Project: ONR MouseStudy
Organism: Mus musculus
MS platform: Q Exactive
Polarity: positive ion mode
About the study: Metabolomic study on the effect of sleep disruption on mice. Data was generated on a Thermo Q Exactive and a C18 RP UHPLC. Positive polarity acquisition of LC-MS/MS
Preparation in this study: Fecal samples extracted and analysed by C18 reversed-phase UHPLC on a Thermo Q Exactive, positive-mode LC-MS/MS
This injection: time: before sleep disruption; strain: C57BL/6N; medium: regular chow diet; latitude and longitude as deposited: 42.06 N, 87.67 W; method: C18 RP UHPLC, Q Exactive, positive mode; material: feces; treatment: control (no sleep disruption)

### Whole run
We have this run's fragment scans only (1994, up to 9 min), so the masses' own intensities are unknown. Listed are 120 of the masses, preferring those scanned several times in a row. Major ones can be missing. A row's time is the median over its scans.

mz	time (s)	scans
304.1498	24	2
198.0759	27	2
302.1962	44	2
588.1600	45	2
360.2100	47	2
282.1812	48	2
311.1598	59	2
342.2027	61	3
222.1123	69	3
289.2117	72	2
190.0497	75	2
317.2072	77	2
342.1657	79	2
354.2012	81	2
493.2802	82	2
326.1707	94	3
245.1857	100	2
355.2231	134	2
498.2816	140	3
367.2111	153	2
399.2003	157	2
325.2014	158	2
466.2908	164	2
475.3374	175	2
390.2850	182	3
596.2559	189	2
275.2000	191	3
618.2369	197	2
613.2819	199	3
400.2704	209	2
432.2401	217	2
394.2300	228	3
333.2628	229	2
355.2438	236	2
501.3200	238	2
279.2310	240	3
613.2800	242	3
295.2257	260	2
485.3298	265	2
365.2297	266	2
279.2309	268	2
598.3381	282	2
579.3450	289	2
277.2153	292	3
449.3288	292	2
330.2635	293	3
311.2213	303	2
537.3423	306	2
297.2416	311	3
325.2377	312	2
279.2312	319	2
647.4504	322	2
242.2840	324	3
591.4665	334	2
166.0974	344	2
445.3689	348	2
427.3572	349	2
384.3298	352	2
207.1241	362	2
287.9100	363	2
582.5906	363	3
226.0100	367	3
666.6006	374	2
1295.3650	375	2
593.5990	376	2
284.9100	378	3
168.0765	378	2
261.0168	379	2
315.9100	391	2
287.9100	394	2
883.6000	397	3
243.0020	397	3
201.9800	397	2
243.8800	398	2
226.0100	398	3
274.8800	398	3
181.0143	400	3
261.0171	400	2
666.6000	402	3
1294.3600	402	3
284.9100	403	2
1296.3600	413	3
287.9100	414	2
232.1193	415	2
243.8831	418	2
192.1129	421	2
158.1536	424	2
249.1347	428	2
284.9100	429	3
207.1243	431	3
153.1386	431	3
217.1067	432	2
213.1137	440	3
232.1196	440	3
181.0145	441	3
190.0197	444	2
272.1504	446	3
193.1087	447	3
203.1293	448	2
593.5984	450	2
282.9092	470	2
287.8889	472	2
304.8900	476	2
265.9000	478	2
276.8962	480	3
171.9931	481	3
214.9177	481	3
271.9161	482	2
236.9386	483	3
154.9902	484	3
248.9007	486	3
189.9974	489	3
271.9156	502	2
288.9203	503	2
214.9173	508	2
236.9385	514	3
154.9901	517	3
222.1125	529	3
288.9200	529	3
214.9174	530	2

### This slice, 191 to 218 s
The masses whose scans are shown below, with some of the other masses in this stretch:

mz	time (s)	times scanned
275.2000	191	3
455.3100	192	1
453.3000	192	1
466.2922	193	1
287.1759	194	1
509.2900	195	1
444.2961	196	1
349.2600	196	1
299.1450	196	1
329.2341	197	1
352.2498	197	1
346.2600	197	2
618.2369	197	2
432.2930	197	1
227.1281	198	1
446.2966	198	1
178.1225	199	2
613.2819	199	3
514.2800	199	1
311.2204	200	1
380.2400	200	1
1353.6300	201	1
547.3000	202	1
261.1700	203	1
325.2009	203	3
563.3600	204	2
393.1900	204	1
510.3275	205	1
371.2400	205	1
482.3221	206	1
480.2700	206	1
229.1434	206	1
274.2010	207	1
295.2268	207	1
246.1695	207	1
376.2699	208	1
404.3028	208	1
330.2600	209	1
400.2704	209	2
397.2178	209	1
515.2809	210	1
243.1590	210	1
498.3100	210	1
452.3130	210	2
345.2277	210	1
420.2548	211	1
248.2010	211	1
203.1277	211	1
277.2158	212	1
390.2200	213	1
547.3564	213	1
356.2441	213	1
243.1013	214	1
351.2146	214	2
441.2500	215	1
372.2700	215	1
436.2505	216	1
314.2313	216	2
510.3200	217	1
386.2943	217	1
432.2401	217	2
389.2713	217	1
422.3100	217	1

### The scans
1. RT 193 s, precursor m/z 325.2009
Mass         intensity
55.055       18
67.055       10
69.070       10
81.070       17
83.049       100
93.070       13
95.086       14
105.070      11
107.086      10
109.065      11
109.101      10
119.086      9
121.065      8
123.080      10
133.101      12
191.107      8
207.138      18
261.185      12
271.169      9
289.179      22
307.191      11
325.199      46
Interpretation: Ion formula C18H29O5+; adduct and structure open.
Peak formulas, by exact mass: 325.199 precursor; 307.191 C18H27O4+; 289.179 C18H25O3+; 271.169 C18H23O2+; 261.185 C17H25O2+; 207.138 C13H19O2+; 191.107 C12H15O2+; 123.080 C8H11O+; 121.065 C8H9O+; 119.086 C9H11+; 109.101 C8H13+; 109.065 C7H9O+; 107.086 C8H11+; 105.070 C8H9+; 95.086 C7H11+; 93.070 C7H9+; 83.049 C5H7O+; 81.070 C6H9+; 69.070 C5H9+; 67.055 C5H7+; 55.055 C4H7+

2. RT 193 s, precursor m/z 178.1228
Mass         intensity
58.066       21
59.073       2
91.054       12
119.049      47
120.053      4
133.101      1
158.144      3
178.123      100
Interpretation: Ion formula C11H16NO+; adduct and structure open. Likely class: Benzene and substituted derivatives.
Possible structures for C11H16NO [M]+ (probability): (3-formylphenyl)methyl-trimethylazanium, C[N+](C)(C)Cc1cccc(C=O)c1 34%; (2-formylphenyl)methyl-trimethylazanium, C[N+](C)(C)Cc1ccccc1C=O 27%; trimethyl(phenacyl)azanium, C[N+](C)(C)CC(=O)c1ccccc1 16%; (4-formylphenyl)methyl-trimethylazanium, C[N+](C)(C)Cc1ccc(C=O)cc1 4%; other 19%
Peak formulas, by exact mass: 178.123 precursor; 119.049 C8H7O+; 91.054 C7H7+; 58.066 C3H8N+

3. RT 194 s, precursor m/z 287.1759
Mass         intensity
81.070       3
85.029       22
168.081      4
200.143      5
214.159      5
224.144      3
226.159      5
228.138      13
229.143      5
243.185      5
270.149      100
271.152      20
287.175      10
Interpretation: Ion C17H23N2O2+, likely [M+H]+ of C17H22N2O2; structure open.
Peak formulas, by exact mass: 287.175 precursor; 270.149 C17H20NO2+; 243.185 C16H23N2+; 228.138 C15H18NO+; 226.159 C16H20N+; 214.159 C15H20N+; 200.143 C14H18N+; 85.029 C4H5O2+

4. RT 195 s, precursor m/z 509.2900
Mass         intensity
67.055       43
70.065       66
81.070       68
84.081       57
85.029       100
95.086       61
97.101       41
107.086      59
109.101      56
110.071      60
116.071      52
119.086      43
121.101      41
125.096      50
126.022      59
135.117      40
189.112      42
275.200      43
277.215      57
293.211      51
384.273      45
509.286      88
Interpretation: Ion C23H45N2O8S+, likely [M+H]+ of C23H44N2O8S; structure open. Likely class: Fatty Acyls. A better scan would help confirm this.
Possible structures for C23H44N2O8S [M+H]+ (probability): C[N+](C)(C)CC(CC(=O)[O-])OC(=O)CCCCCCCCCCCCC(=O)NCCS(=O)(=O)O (in silico) 19%; other 81%
Peak formulas, by exact mass: 509.286 precursor; 384.273 C21H38NO5+; 293.211 C18H29O3+; 277.215 C18H29O2+; 275.200 C18H27O2+; 189.112 C9H17O4+; 135.117 C10H15+; 126.022 C2H8NO3S+; 125.096 C8H13O+; 119.086 C9H11+; 116.071 C5H10NO2+; 109.101 C8H13+; 107.086 C8H11+; 97.101 C7H13+; 95.086 C7H11+; 85.029 C4H5O2+; 84.081 C5H10N+; 81.070 C6H9+; 70.065 C4H8N+; 67.055 C5H7+

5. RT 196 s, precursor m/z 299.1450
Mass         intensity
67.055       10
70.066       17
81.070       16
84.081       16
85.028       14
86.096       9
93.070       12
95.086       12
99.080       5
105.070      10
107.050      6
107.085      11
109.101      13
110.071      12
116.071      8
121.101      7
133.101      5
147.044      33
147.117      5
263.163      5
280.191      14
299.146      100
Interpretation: Small ions: 147.117 C11H15+, 116.071 C5H10NO2+, 109.101 C8H13+, 107.085 C8H11+, 105.070 C8H9+, 95.086 C7H11+, 93.070 C7H9+, 86.096 C5H12N+, 85.028 C4H5O2+, 84.081 C5H10N+, 81.070 C6H9+, 70.066 C4H8N+, 67.055 C5H7+. Often a marker: 86.096 (leucine or isoleucine immonium), 84.081 (lysine or pipecolate immonium), 70.066 (proline immonium); isomers are possible.

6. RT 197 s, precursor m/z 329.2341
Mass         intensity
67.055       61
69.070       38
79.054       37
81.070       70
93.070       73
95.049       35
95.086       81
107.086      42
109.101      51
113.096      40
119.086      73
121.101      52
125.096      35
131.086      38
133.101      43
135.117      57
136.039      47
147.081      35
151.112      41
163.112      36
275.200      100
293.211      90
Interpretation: Ion formula C18H33O5+; adduct and structure open.
Peak formulas, by exact mass: 293.211 C18H29O3+; 275.200 C18H27O2+; 163.112 C11H15O+; 151.112 C10H15O+; 147.081 C10H11O+; 135.117 C10H15+; 131.086 C10H11+; 125.096 C8H13O+; 119.086 C9H11+; 113.096 C7H13O+; 109.101 C8H13+; 107.086 C8H11+; 95.086 C7H11+; 95.049 C6H7O+; 93.070 C7H9+; 81.070 C6H9+; 79.054 C6H7+; 69.070 C5H9+; 67.055 C5H7+

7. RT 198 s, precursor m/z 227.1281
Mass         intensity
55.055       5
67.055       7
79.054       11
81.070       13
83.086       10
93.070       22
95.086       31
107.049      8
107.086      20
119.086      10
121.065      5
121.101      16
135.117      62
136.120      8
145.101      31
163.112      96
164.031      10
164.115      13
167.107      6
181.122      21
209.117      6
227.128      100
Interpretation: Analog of Dodecanedioic acid (O=C(O)CCCCCCCCCCC(=O)O); mass difference -4.0313, -H4. (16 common, 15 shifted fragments) Formula C12H18O4, [M+H]+. The formula is firmer than the structure.
Peak formulas, by exact mass: 227.128 precursor; 209.117 C12H17O3+; 181.122 C11H17O2+; 163.112 C11H15O+; 145.101 C11H13+; 135.117 C10H15+; 121.065 C8H9O+; 119.086 C9H11+; 107.086 C8H11+; 107.049 C7H7O+; 95.086 C7H11+; 93.070 C7H9+; 83.086 C6H11+; 81.070 C6H9+; 79.054 C6H7+; 67.055 C5H7+; 55.055 C4H7+

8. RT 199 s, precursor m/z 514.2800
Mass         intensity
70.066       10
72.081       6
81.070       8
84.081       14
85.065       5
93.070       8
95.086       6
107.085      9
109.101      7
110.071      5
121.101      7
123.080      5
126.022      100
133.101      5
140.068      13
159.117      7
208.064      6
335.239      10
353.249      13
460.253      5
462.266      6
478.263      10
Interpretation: Ion C26H44NO7S+, likely [M+H]+ of C26H43NO7S; structure open.
Possible structures for C26H43NO7S [M+H]+ (probability): CC(CCC(=O)NCCS(=O)(=O)O)C1CCC2C3C(=O)C(O)C4CC(O)CCC4(C)C3CCC12C (in silico) 6%; 7-oxo-taurodeoxycholate, CC(CCC(=O)NCCS(=O)(=O)O)C1CCC2C3C(=O)CC4CC(O)CCC4(C)C3CC(O)C12C 6%; other 88%
Peak formulas, by exact mass: 478.263 C26H40NO5S+; 460.253 C26H38NO4S+; 208.064 C7H14NO4S+; 159.117 C12H15+; 126.022 C2H8NO3S+; 123.080 C8H11O+; 109.101 C8H13+; 107.085 C8H11+; 95.086 C7H11+; 93.070 C7H9+; 85.065 C5H9O+; 84.081 C5H10N+; 81.070 C6H9+; 72.081 C4H10N+; 70.066 C4H8N+

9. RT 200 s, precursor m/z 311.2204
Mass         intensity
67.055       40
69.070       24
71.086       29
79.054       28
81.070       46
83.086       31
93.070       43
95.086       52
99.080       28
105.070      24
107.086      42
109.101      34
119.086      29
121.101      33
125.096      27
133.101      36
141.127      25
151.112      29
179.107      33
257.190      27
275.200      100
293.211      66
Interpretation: Precursor ion composition C18H31O4+; no structure assigned.
Peak formulas, by exact mass: 293.211 C18H29O3+; 275.200 C18H27O2+; 257.190 C18H25O+; 179.107 C11H15O2+; 151.112 C10H15O+; 141.127 C9H17O+; 125.096 C8H13O+; 119.086 C9H11+; 109.101 C8H13+; 107.086 C8H11+; 105.070 C8H9+; 99.080 C6H11O+; 95.086 C7H11+; 93.070 C7H9+; 83.086 C6H11+; 81.070 C6H9+; 79.054 C6H7+; 71.086 C5H11+; 69.070 C5H9+; 67.055 C5H7+

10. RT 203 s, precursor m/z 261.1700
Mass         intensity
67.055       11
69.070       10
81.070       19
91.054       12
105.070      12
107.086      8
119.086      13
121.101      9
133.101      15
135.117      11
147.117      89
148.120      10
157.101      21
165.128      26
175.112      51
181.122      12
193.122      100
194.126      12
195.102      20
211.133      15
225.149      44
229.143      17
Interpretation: Ion C13H25O5+, likely [M+H]+ of C13H24O5; structure open.
Possible structures for C13H24O5 [M+H]+ (probability): COC(=O)CCCCCCCCC(O)CC(=O)O (in silico) 8%; 3-methoxydodecanedioic acid, COC(CCCCCCCCC(=O)O)CC(=O)O 4%; other 88%
Peak formulas, by exact mass: 229.143 C12H21O4+; 225.149 C13H21O3+; 211.133 C12H19O3+; 195.102 C11H15O3+; 193.122 C12H17O2+; 181.122 C11H17O2+; 175.112 C12H15O+; 165.128 C11H17O+; 157.101 C12H13+; 147.117 C11H15+; 135.117 C10H15+; 119.086 C9H11+; 107.086 C8H11+; 105.070 C8H9+; 91.054 C7H7+; 81.070 C6H9+; 69.070 C5H9+; 67.055 C5H7+

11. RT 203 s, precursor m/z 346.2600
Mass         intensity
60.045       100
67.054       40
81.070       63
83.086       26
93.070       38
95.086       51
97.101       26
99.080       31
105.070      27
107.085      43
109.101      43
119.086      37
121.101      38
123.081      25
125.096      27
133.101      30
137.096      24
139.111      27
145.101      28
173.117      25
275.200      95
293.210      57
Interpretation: Ion formula C18H36NO5+; adduct and structure open.
Peak formulas, by exact mass: 293.210 C18H29O3+; 275.200 C18H27O2+; 173.117 C9H17O3+; 145.101 C11H13+; 139.111 C9H15O+; 137.096 C9H13O+; 125.096 C8H13O+; 123.081 C8H11O+; 119.086 C9H11+; 109.101 C8H13+; 107.085 C8H11+; 105.070 C8H9+; 99.080 C6H11O+; 97.101 C7H13+; 95.086 C7H11+; 93.070 C7H9+; 83.086 C6H11+; 81.070 C6H9+; 67.054 C5H7+

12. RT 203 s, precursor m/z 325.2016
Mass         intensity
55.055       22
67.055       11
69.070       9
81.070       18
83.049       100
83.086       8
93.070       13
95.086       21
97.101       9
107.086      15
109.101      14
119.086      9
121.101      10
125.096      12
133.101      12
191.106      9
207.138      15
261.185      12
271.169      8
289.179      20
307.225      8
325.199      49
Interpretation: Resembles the [M+H-H2O]+ spectrum of FA 18:2;O3 (m/z 311.2217); the precursor differs by +O -H2. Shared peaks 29, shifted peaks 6. Ion formula C18H29O5+. The scaffold is a hypothesis.
Peak formulas, by exact mass: 325.199 precursor; 289.179 C18H25O3+; 271.169 C18H23O2+; 191.106 C12H15O2+; 125.096 C8H13O+; 119.086 C9H11+; 109.101 C8H13+; 107.086 C8H11+; 97.101 C7H13+; 95.086 C7H11+; 93.070 C7H9+; 83.086 C6H11+; 83.049 C5H7O+; 81.070 C6H9+; 69.070 C5H9+; 67.055 C5H7+; 55.055 C4H7+

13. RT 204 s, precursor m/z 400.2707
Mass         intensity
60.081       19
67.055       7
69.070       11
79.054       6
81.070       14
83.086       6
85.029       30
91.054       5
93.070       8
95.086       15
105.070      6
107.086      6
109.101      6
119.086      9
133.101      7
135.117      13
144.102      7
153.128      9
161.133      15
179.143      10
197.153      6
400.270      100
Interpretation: Fragments are those of a acylcarnitine. Mass fits CAR 14:2;O2, C21H37NO6, as [M+H]+.
Peak formulas, by exact mass: 400.270 precursor; 197.153 C12H21O2+; 179.143 C12H19O+; 161.133 C12H17+; 153.128 C10H17O+; 144.102 C7H14NO2+; 135.117 C10H15+; 119.086 C9H11+; 109.101 C8H13+; 107.086 C8H11+; 105.070 C8H9+; 95.086 C7H11+; 93.070 C7H9+; 91.054 C7H7+; 85.029 C4H5O2+; 83.086 C6H11+; 81.070 C6H9+; 79.054 C6H7+; 69.070 C5H9+; 67.055 C5H7+; 60.081 C3H10N+

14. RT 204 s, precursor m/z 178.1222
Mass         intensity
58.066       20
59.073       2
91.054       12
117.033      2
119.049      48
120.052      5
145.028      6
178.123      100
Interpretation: Ion formula C11H16NO+; adduct and structure open. Likely class: Benzene and substituted derivatives.
Possible structures for C11H16NO [M]+ (probability): (3-formylphenyl)methyl-trimethylazanium, C[N+](C)(C)Cc1cccc(C=O)c1 34%; (2-formylphenyl)methyl-trimethylazanium, C[N+](C)(C)Cc1ccccc1C=O 27%; trimethyl(phenacyl)azanium, C[N+](C)(C)CC(=O)c1ccccc1 16%; (4-formylphenyl)methyl-trimethylazanium, C[N+](C)(C)Cc1ccc(C=O)cc1 4%; other 19%
Peak formulas, by exact mass: 178.123 precursor; 119.049 C8H7O+; 91.054 C7H7+; 58.066 C3H8N+

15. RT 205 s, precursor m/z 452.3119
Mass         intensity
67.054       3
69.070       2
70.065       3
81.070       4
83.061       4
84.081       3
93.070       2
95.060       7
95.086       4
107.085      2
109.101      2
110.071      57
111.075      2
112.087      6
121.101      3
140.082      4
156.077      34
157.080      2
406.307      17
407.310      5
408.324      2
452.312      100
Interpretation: Ion C24H42N3O5+, likely [M+H]+ of C24H41N3O5; structure open.
Possible structures for C24H41N3O5 [M+H]+ (probability): O=C(O)CCCCCCCCCCCCCCCCC(=O)NC(Cc1cnc[nH]1)C(=O)O (in silico) 9%; O=C(CCCCCCCC1OC1CCCCCCCCO)NC(Cc1cnc[nH]1)C(=O)O (in silico) 5%; other 86%
Peak formulas, by exact mass: 452.312 precursor; 406.307 C23H40N3O3+; 156.077 C6H10N3O2+; 140.082 C6H10N3O+; 112.087 C5H10N3+; 110.071 C5H8N3+; 109.101 C8H13+; 95.086 C7H11+; 95.060 C5H7N2+; 93.070 C7H9+; 84.081 C5H10N+; 83.061 C4H7N2+; 81.070 C6H9+; 70.065 C4H8N+; 69.070 C5H9+; 67.054 C5H7+

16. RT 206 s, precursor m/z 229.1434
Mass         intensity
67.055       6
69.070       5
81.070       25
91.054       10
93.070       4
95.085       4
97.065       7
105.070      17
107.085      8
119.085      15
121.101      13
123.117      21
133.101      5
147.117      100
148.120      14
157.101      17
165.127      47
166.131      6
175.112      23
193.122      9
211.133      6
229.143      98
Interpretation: Ion formula C12H21O4+; adduct and structure open.
Peak formulas, by exact mass: 229.143 precursor; 211.133 C12H19O3+; 193.122 C12H17O2+; 175.112 C12H15O+; 165.127 C11H17O+; 157.101 C12H13+; 147.117 C11H15+; 123.117 C9H15+; 119.085 C9H11+; 107.085 C8H11+; 105.070 C8H9+; 97.065 C6H9O+; 95.085 C7H11+; 93.070 C7H9+; 91.054 C7H7+; 81.070 C6H9+; 69.070 C5H9+; 67.055 C5H7+

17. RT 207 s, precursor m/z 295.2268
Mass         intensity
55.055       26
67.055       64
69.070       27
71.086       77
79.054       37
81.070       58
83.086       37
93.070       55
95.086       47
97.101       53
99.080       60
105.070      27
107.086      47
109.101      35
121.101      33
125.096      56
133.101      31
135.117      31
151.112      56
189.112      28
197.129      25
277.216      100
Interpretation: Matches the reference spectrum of FA 18:3;O: C18H30O3, ion [M+H]+.
Peak formulas, by exact mass: 277.216 C18H29O2+; 151.112 C10H15O+; 135.117 C10H15+; 125.096 C8H13O+; 109.101 C8H13+; 107.086 C8H11+; 105.070 C8H9+; 99.080 C6H11O+; 97.101 C7H13+; 95.086 C7H11+; 93.070 C7H9+; 83.086 C6H11+; 81.070 C6H9+; 79.054 C6H7+; 71.086 C5H11+; 69.070 C5H9+; 67.055 C5H7+; 55.055 C4H7+

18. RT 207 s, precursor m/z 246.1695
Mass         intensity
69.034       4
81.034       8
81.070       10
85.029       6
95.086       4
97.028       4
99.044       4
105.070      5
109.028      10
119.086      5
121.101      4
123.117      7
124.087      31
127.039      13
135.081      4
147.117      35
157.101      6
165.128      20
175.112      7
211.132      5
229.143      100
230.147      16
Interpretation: Tentatively the lipid FA 12:2;O2 (C12H20O4, [M+NH4]+).
Peak formulas, by exact mass: 229.143 C12H21O4+; 211.132 C12H19O3+; 175.112 C12H15O+; 165.128 C11H17O+; 157.101 C12H13+; 147.117 C11H15+; 135.081 C9H11O+; 127.039 C6H7O3+; 123.117 C9H15+; 119.086 C9H11+; 109.028 C6H5O2+; 105.070 C8H9+; 85.029 C4H5O2+; 81.070 C6H9+; 81.034 C5H5O+

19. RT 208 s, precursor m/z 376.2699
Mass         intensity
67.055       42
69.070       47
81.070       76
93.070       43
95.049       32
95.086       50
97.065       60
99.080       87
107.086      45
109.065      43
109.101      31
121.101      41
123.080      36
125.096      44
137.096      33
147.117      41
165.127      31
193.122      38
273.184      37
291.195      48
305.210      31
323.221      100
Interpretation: Ion C19H38NO6+, likely [M+NH4]+ of C19H34O6; structure open.
Peak formulas, by exact mass: 323.221 C19H31O4+; 305.210 C19H29O3+; 291.195 C18H27O3+; 273.184 C18H25O2+; 193.122 C12H17O2+; 165.127 C11H17O+; 147.117 C11H15+; 137.096 C9H13O+; 125.096 C8H13O+; 123.080 C8H11O+; 109.101 C8H13+; 109.065 C7H9O+; 107.086 C8H11+; 99.080 C6H11O+; 97.065 C6H9O+; 95.086 C7H11+; 95.049 C6H7O+; 93.070 C7H9+; 81.070 C6H9+; 69.070 C5H9+; 67.055 C5H7+

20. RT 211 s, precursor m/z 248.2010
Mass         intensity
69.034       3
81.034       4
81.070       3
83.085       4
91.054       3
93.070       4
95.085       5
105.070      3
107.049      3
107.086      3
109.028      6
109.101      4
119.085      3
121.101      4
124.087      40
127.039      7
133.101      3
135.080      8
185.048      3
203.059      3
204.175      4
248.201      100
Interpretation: Tentative composition C16H26NO+.

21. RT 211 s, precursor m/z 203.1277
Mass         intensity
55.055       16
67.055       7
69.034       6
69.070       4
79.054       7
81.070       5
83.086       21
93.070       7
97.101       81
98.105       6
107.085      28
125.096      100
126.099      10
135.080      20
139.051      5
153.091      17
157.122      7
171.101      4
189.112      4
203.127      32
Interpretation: Ion formula C10H19O4+; adduct and structure open.
Peak formulas, by exact mass: 203.127 precursor; 171.101 C9H15O3+; 157.122 C9H17O2+; 153.091 C9H13O2+; 135.080 C9H11O+; 125.096 C8H13O+; 107.085 C8H11+; 97.101 C7H13+; 93.070 C7H9+; 83.086 C6H11+; 81.070 C6H9+; 79.054 C6H7+; 69.034 C4H5O+; 67.055 C5H7+; 55.055 C4H7+

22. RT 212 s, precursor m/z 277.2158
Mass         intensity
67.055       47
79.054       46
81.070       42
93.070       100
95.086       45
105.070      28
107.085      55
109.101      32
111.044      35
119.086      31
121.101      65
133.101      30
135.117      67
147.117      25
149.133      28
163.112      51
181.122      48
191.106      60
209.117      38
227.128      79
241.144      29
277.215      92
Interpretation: Ion formula C18H29O2+; adduct and structure open.
Peak formulas, by exact mass: 277.215 precursor; 191.106 C12H15O2+; 181.122 C11H17O2+; 163.112 C11H15O+; 149.133 C11H17+; 147.117 C11H15+; 135.117 C10H15+; 119.086 C9H11+; 111.044 C6H7O2+; 109.101 C8H13+; 107.085 C8H11+; 105.070 C8H9+; 95.086 C7H11+; 93.070 C7H9+; 81.070 C6H9+; 79.054 C6H7+; 67.055 C5H7+

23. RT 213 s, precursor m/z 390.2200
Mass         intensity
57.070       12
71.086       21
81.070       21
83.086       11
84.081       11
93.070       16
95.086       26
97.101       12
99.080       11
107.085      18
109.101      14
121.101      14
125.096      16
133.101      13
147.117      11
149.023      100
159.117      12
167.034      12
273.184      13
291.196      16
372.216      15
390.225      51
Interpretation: Small ions: 159.117 C12H15+, 147.117 C11H15+, 109.101 C8H13+, 107.085 C8H11+, 97.101 C7H13+, 95.086 C7H11+, 93.070 C7H9+, 84.081 C5H10N+, 83.086 C6H11+, 81.070 C6H9+, 71.086 C5H11+, 57.070 C4H9+.

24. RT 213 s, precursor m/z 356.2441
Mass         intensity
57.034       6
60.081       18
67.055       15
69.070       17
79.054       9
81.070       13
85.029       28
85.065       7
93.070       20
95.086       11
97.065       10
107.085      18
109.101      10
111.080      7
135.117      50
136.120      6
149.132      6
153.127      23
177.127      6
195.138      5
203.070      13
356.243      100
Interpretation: Fragments are those of a acylcarnitine. Mass fits CAR 12:2;O, C19H33NO5, as [M+H]+.
Peak formulas, by exact mass: 356.243 precursor; 195.138 C12H19O2+; 177.127 C12H17O+; 153.127 C10H17O+; 149.132 C11H17+; 135.117 C10H15+; 111.080 C7H11O+; 109.101 C8H13+; 107.085 C8H11+; 97.065 C6H9O+; 95.086 C7H11+; 93.070 C7H9+; 85.065 C5H9O+; 85.029 C4H5O2+; 81.070 C6H9+; 79.054 C6H7+; 69.070 C5H9+; 67.055 C5H7+; 60.081 C3H10N+; 57.034 C3H5O+

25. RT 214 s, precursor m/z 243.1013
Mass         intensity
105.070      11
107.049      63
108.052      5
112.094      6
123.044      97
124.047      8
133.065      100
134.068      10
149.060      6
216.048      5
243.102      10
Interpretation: [M+H]+, C15H14O3, c12ccc(O)cc1OCC(c1ccc(O)cc1)C2, Equol [level 2] A positional isomer or stereoisomer could give the same spectrum. (Phenylpropanoids and polyketides > Isoflavonoids).
Peak formulas, by exact mass: 243.102 precursor; 149.060 C9H9O2+ (*C1COc2cc(O)ccc2C1); 133.065 C9H9O+; 123.044 C7H7O2+; 107.049 C7H7O+ hydroxybenzyl; 105.070 C8H9+

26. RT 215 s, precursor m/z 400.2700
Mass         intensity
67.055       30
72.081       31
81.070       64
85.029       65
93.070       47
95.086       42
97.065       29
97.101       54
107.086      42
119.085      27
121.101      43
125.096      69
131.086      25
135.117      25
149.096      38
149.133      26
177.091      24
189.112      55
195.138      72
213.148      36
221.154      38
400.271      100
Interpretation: Lipid: CAR 14:2;O2 (C21H37NO6, [M+H]+).
Peak formulas, by exact mass: 400.271 precursor; 221.154 C14H21O2+; 213.148 C12H21O3+; 195.138 C12H19O2+; 189.112 C9H17O4+; 177.091 C11H13O2+; 149.133 C11H17+; 149.096 C10H13O+; 135.117 C10H15+; 131.086 C10H11+; 125.096 C8H13O+; 119.085 C9H11+; 107.086 C8H11+; 97.101 C7H13+; 97.065 C6H9O+; 95.086 C7H11+; 93.070 C7H9+; 85.029 C4H5O2+; 81.070 C6H9+; 72.081 C4H10N+; 67.055 C5H7+

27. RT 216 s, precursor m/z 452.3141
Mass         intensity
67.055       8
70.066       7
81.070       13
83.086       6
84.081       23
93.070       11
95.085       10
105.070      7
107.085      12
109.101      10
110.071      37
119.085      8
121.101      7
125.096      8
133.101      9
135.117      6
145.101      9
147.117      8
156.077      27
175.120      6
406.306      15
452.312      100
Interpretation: Tentative composition C24H42N3O5+. A better scan would help confirm this.
Peak formulas, by exact mass: 452.312 precursor; 406.306 C23H40N3O3+; 156.077 C6H10N3O2+; 147.117 C11H15+; 145.101 C11H13+; 135.117 C10H15+; 125.096 C8H13O+; 119.085 C9H11+; 110.071 C5H8N3+; 109.101 C8H13+; 107.085 C8H11+; 105.070 C8H9+; 95.085 C7H11+; 93.070 C7H9+; 84.081 C5H10N+; 83.086 C6H11+; 81.070 C6H9+; 70.066 C4H8N+; 67.055 C5H7+

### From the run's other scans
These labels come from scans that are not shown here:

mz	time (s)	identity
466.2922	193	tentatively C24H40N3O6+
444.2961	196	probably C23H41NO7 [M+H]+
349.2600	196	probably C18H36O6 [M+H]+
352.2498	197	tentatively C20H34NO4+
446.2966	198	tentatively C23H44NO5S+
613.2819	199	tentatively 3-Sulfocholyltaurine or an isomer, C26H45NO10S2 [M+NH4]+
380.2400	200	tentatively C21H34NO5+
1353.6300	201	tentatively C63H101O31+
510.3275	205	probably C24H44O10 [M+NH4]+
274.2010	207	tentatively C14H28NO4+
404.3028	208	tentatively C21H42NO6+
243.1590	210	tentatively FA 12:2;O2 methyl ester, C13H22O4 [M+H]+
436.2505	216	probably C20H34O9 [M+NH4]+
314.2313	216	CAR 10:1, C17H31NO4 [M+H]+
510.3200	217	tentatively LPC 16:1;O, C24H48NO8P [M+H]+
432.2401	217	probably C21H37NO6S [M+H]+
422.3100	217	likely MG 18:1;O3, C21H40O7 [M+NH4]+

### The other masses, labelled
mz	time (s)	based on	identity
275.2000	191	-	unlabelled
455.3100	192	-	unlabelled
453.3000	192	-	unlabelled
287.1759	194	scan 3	probably C17H22N2O2 [M+H]+
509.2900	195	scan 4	probably C23H44N2O8S [M+H]+
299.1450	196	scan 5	unlabelled
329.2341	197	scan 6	C18H33O5+
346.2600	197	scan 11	C18H36NO5+
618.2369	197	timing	probably [M+Na]+ of the molecule that gives 613.2819 (tentatively 3-Sulfocholyltaurine or an isomer)
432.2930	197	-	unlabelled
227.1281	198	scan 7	probably C12H18O4 [M+H]+
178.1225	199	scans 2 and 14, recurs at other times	C11H16NO+ (perhaps background, or a peak's tail)
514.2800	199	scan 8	probably C26H43NO7S [M+H]+
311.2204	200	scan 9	C18H31O4+
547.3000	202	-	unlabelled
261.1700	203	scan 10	probably C13H24O5 [M+H]+
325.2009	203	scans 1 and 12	C18H29O5+
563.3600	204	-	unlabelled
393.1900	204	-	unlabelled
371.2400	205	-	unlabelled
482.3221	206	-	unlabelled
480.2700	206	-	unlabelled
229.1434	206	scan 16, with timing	probably [M+H]+ of the molecule that gives 246.1695 (tentatively FA 12:2;O2)
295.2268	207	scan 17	putatively FA 18:3;O, C18H30O3 [M+H]+
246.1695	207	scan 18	tentatively FA 12:2;O2, C12H20O4 [M+NH4]+
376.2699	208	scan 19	probably C19H34O6 [M+NH4]+
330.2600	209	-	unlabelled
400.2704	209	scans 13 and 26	CAR 14:2;O2, C21H37NO6 [M+H]+
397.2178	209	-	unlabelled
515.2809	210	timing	probably [M+Na]+ of the molecule that gives 510.3275 (C24H44O10)
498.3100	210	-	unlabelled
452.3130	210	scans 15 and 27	probably C24H41N3O5 [M+H]+
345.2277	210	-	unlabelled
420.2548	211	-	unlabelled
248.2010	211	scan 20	tentatively C16H26NO+
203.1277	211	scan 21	C10H19O4+
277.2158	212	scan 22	C18H29O2+
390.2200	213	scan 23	unlabelled
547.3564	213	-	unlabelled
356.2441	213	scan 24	CAR 12:2;O, C19H33NO5 [M+H]+
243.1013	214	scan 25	putatively Equol, C15H14O3 [M+H]+
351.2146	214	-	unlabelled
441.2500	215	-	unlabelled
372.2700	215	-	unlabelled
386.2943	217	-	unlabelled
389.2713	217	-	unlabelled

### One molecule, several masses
- At 199 s, 2 masses probably come from one molecule, tentatively 3-Sulfocholyltaurine or an isomer (C26H45NO10S2): 613.2819 [M+NH4]+ and 618.2369 [M+Na]+.
- At 205 s, 2 masses probably come from one molecule, C24H44O10: 510.3275 [M+NH4]+ and 515.2809 [M+Na]+.
- At 207 s, 2 masses probably come from one molecule, tentatively FA 12:2;O2 (C12H20O4): 246.1695 [M+NH4]+ and 229.1434 [M+H]+.